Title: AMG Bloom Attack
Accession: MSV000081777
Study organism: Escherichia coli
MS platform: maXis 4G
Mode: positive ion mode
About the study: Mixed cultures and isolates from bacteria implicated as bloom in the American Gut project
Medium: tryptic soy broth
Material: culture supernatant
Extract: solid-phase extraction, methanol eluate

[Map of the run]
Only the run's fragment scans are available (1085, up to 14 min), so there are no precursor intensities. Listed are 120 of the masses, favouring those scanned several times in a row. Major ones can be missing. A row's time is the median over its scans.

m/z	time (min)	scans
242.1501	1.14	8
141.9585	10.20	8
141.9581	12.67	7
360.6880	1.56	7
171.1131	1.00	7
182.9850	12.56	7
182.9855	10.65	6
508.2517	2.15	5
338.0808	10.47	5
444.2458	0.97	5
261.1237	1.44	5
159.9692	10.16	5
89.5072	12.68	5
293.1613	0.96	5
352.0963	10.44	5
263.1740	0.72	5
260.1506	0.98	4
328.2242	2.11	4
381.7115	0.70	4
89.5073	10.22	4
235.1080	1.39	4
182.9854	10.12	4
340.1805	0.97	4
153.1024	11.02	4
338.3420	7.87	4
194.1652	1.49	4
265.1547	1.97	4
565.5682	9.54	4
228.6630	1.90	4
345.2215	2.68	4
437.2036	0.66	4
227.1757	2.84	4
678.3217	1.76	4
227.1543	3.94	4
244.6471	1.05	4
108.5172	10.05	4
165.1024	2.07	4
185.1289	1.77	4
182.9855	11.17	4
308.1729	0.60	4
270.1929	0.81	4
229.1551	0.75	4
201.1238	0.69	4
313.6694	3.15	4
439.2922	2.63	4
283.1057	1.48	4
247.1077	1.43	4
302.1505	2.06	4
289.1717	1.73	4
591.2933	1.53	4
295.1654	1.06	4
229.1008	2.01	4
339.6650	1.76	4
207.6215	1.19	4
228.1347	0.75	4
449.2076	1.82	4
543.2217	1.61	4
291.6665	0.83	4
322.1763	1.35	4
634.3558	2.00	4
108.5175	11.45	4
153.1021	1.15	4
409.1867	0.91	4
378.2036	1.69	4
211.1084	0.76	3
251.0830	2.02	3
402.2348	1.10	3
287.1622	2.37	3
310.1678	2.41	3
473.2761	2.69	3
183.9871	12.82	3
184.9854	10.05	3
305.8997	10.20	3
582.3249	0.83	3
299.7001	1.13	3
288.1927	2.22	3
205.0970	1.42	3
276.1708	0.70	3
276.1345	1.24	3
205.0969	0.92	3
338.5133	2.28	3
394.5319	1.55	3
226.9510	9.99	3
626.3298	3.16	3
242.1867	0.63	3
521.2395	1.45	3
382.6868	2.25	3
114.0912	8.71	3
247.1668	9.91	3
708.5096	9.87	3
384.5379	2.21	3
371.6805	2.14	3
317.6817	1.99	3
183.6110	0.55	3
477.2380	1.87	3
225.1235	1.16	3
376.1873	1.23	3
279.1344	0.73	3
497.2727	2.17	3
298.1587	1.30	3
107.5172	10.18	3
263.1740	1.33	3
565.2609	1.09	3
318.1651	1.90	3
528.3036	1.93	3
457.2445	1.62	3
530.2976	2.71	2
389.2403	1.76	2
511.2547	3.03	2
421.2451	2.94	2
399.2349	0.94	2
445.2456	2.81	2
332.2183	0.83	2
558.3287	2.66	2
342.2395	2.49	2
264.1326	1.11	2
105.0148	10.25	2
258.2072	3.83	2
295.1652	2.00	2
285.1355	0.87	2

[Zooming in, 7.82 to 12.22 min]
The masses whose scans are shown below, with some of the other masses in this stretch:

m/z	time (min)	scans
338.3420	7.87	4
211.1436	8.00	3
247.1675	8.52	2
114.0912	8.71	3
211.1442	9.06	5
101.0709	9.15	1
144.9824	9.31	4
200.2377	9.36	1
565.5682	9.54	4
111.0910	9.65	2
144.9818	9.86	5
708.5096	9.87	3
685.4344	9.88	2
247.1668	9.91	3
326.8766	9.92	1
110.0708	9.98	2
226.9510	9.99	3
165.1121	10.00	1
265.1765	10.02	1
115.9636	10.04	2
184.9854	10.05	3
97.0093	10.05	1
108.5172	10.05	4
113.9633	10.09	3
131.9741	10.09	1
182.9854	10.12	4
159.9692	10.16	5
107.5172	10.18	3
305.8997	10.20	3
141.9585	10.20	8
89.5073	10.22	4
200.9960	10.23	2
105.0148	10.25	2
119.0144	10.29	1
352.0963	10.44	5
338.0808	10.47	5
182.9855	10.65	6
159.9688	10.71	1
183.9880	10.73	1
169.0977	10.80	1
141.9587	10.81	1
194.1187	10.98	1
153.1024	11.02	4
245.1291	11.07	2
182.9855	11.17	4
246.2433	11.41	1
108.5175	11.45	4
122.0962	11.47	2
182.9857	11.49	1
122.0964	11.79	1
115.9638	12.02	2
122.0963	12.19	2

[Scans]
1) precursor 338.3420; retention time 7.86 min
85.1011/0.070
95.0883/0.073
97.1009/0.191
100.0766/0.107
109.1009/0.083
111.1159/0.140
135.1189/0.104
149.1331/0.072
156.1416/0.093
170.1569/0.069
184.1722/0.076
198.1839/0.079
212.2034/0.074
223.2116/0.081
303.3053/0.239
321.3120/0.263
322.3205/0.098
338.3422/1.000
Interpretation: C22H44NO+; most likely C22H43NO as [M+H]+. No structure assigned. (p = 0.95). Likely class: Fatty Acyls.
Fragment ions:
85.1011 C6H13+
97.1009 C7H13+
100.0766 C5H10NO+
109.1009 C8H13+
111.1159 C8H15+
149.1331 C11H17+
198.1839 C12H24NO+ (C10H20 lost)
303.3053 C22H39+ (H2O + NH3 lost)
321.3120 C22H41O+ (NH3 lost)
338.3422 C22H44NO+ precursor

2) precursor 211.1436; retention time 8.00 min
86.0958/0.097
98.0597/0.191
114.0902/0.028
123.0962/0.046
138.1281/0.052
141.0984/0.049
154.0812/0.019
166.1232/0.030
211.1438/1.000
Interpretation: C11H19N2O2+; most likely C11H18N2O2 as [M+H]+. No structure assigned. (p = 0.97).
Ranked candidates for C11H18N2O2 [M+H]+:
Cyclo(proline-leucine), CC(C)CC1NC(=O)C2CCCN2C1=O 0.21
something else 0.79
Fragment ions:
86.0958 C5H12N+ (C6H7NO2 lost)
98.0597 C5H8NO+ (C6H11NO lost)
114.0902 C6H12NO+ (C5H7NO lost)
138.1281 C9H16N+ (C2H3NO2 lost)
166.1232 C10H16NO+ (CH3NO lost)
211.1438 C11H19N2O2+ precursor

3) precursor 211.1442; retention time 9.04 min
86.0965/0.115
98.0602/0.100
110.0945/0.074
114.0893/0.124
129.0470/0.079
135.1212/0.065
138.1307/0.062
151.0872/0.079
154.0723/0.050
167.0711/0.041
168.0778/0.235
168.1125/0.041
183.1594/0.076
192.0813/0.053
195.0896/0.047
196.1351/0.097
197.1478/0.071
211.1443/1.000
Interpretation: Best ion formula, uncertain: C11H19N2O2+.

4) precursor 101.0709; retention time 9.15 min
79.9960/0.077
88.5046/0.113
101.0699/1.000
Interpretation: Ion formula C4H9N2O+; adduct and structure open. A better scan would help confirm this.

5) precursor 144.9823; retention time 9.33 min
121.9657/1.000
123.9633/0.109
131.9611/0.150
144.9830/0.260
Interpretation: Reads as inorganic or metal-containing ion. (p = 0.80)

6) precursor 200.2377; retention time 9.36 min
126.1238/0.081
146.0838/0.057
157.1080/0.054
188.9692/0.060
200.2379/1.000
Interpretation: Best ion formula, uncertain: C13H30N+.

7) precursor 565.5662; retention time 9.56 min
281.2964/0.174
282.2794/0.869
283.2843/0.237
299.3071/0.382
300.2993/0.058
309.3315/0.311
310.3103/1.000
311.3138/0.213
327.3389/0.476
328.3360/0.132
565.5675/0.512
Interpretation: Likely N-[2-(hexadecanoylamino)ethyl]octadecanamide, CCCCCCCCCCCCCCCCCC(=O)NCCNC(=O)CCCCCCCCCCCCCCC or a close isomer (C36H72N2O2, [M+H]+). (p = 0.73). Likely class: Fatty Acyls.
Fragment ions:
281.2964 C18H37N2+
282.2794 C18H36NO+
299.3071 C18H39N2O+
310.3103 C20H40NO+
327.3389 C20H43N2O+
565.5675 C36H73N2O2+ precursor

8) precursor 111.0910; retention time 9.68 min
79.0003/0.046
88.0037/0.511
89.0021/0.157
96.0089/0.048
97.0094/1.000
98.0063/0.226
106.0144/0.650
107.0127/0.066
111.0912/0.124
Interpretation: Best ion formula, uncertain: C6H11N2+. A better scan would help confirm this. Some main peaks are unassigned, so the spectrum may be mixed.

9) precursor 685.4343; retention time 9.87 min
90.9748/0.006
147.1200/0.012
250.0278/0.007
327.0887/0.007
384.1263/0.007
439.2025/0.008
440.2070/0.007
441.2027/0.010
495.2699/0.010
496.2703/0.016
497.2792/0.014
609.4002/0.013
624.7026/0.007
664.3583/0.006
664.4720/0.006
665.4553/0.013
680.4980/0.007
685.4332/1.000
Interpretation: Best ion formula, uncertain: C42H63NaO4P+. This ion alone may not settle the call.

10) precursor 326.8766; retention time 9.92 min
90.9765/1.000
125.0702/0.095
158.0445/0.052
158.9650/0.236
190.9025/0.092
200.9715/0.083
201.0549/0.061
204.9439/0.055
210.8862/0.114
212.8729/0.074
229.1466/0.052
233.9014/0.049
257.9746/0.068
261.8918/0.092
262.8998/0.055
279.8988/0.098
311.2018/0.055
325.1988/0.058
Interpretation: Reads as salt cluster ion (C2H6O6Cl2Na4K+). (p = 0.97)

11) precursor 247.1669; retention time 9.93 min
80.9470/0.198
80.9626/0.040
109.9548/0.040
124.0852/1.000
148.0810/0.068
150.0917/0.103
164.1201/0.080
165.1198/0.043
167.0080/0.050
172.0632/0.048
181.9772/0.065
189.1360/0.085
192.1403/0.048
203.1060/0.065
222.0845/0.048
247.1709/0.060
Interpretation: Ion formula C12H19N6+; adduct and structure open. A better scan would help confirm this. (p = 0.91).
Fragment ions:
124.0852 C6H10N3+ (C6H9N3 lost)

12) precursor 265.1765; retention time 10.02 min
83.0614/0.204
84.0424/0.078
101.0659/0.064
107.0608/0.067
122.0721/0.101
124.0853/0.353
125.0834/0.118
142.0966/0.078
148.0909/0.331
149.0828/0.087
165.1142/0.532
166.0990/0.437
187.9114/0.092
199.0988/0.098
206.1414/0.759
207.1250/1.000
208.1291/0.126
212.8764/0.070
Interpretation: Best ion formula, uncertain: C12H21N6O+. This ion alone may not settle the call. (p = 0.59).
Fragment ions:
83.0614 C4H7N2+ (C8H14N4O lost)
107.0608 C6H7N2+ (C6H14N4O lost)
122.0721 C6H8N3+ (C6H13N3O lost)
124.0853 C6H10N3+ (C6H11N3O lost)
142.0966 C6H12N3O+ (C6H9N3 lost)
149.0828 C7H9N4+ (C5H12N2O lost)
207.1250 C10H15N4O+ (C2H6N2 lost)

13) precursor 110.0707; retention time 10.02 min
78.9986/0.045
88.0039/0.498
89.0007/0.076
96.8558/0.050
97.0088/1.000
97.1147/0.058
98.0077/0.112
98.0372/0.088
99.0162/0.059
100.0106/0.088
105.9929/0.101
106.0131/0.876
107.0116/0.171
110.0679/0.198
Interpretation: Ion formula C5H8N3+; adduct and structure open. A better scan would help confirm this. Some main peaks are unassigned, so the spectrum may be mixed.

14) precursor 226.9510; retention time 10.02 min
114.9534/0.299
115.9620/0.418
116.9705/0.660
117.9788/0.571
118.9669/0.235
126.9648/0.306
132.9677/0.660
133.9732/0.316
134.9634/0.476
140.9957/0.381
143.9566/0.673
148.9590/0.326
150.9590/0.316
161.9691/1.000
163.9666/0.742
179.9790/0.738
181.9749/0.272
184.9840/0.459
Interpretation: Reads as salt cluster ion. A better scan would help confirm this. (p = 0.78)

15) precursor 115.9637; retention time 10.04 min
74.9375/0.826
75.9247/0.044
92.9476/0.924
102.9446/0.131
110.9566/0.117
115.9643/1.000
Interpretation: Reads as inorganic or metal-containing ion. (p = 0.80)

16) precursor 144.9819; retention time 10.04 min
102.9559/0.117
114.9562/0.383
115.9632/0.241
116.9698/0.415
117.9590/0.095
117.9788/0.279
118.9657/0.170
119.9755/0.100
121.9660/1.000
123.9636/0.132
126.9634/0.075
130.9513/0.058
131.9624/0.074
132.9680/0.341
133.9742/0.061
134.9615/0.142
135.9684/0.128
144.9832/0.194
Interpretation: Reads as inorganic or metal-containing ion. (p = 0.80)

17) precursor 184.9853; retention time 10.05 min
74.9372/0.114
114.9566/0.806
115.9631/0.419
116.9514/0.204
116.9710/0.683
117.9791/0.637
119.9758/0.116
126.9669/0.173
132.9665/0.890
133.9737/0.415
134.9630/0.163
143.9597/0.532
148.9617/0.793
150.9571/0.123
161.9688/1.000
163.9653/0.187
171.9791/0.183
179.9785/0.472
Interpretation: Reads as inorganic or metal-containing ion. (p = 0.80)

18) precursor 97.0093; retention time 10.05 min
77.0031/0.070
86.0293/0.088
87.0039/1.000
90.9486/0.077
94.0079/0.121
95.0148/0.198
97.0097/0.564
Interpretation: Best ion formula, uncertain: C2H3F2O2+.

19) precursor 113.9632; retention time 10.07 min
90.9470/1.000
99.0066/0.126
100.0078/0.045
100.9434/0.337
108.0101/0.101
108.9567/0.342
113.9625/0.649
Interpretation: Reads as inorganic or metal-containing ion. (p = 0.80)

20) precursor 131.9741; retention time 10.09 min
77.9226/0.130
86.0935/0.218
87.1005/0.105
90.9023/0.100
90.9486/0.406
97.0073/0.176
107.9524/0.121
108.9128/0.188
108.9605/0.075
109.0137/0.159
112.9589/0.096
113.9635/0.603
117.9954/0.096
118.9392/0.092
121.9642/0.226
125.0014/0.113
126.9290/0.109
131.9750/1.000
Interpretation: Reads as inorganic or metal-containing ion. A better scan would help confirm this. (p = 0.78)

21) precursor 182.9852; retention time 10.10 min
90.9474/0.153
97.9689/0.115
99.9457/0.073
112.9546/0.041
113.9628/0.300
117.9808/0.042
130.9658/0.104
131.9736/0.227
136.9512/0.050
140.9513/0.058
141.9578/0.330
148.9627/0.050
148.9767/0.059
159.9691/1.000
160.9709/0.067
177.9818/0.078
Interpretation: Reads as inorganic or metal-containing ion. (p = 0.80)

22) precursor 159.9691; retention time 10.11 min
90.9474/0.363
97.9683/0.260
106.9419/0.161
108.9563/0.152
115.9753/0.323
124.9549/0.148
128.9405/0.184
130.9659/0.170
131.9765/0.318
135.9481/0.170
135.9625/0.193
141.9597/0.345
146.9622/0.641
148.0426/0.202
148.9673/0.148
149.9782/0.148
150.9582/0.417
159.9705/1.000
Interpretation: Reads as inorganic or metal-containing ion. A better scan would help confirm this. (p = 0.78)

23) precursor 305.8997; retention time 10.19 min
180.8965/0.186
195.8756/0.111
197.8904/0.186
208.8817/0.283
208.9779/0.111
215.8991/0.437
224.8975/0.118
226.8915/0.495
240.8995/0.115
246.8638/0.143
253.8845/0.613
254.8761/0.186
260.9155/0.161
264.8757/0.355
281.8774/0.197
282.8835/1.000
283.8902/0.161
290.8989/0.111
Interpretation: Reads as inorganic or metal-containing ion. A better scan would help confirm this. (p = 0.78)

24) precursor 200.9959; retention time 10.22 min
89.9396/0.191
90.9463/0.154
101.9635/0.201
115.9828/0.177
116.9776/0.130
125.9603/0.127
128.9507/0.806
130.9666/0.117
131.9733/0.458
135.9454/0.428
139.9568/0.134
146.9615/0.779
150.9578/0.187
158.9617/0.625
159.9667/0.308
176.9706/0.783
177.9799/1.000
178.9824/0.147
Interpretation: Reads as inorganic or metal-containing ion. (p = 0.80)

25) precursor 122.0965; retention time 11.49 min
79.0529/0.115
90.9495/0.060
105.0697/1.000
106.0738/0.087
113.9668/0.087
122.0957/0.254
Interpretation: Ion formula C8H12N+; adduct and structure open. (p = 1.00).
Fragment ions:
79.0529 C6H7+ (C2H5N lost)
105.0697 C8H9+ (NH3 lost)
122.0957 C8H12N+ precursor

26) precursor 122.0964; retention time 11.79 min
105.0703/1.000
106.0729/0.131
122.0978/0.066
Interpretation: Ion formula C8H12N+; adduct and structure open. (p = 1.00).
Fragment ions:
105.0703 C8H9+ (NH3 lost)

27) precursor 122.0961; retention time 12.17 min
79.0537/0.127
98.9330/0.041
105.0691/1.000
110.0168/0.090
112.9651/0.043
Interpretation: Ion formula C8H12N+; adduct and structure open. (p = 1.00). Likely class: Benzene and substituted derivatives.
Fragment ions:
79.0537 C6H7+ (C2H5N lost)
105.0691 C8H9+ (NH3 lost)

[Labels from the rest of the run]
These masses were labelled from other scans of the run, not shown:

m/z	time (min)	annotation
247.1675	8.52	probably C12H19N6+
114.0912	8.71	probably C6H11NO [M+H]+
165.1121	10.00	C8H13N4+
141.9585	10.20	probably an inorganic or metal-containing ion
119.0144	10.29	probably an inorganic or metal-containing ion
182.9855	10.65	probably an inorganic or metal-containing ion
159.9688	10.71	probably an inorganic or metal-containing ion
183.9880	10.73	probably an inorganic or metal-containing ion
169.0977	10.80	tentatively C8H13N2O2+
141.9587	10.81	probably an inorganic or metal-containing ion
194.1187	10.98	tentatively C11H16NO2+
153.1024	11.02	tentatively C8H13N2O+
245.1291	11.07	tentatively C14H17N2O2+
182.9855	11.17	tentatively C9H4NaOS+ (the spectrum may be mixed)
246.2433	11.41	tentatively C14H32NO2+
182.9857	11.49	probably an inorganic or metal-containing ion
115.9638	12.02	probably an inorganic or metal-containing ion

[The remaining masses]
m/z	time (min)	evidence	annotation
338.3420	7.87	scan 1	probably C22H43NO [M+H]+
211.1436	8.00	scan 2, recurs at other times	probably C11H18N2O2 [M+H]+ (perhaps background, or a peak's tail)
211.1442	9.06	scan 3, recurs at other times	tentatively C11H19N2O2+ (perhaps background, or a peak's tail)
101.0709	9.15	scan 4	probably C4H9N2O+
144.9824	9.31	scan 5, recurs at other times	probably an inorganic or metal-containing ion (perhaps background, or a peak's tail)
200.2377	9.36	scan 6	tentatively C13H30N+
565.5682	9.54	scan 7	likely N-[2-(hexadecanoylamino)ethyl]octadecanamide or an isomer, C36H72N2O2 [M+H]+, usually a lab contaminant
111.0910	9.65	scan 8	tentatively C6H11N2+ (the spectrum may be mixed)
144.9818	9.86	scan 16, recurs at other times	probably an inorganic or metal-containing ion (perhaps background, or a peak's tail)
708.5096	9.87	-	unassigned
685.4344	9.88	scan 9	tentatively C42H63NaO4P+
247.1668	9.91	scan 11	probably C12H19N6+
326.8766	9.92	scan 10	probably a salt cluster ion
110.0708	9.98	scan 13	probably C5H8N3+ (the spectrum may be mixed)
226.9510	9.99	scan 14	probably a salt cluster ion
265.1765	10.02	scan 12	tentatively C12H21N6O+
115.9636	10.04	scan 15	probably an inorganic or metal-containing ion
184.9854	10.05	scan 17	probably an inorganic or metal-containing ion
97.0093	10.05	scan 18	tentatively C2H3F2O2+
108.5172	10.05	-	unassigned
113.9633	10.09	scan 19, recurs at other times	probably an inorganic or metal-containing ion (perhaps background, or a peak's tail)
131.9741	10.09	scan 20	probably an inorganic or metal-containing ion
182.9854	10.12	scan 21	probably an inorganic or metal-containing ion
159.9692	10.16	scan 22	probably an inorganic or metal-containing ion
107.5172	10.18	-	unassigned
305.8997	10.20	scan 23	probably an inorganic or metal-containing ion
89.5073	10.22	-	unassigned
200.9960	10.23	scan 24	probably an inorganic or metal-containing ion
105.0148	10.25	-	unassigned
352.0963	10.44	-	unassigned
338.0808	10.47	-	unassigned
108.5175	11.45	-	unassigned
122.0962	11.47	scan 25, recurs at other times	C8H12N+ (perhaps background, or a peak's tail)
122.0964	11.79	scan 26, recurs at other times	C8H12N+ (perhaps background, or a peak's tail)
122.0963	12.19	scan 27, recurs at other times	C8H12N+ (perhaps background, or a peak's tail)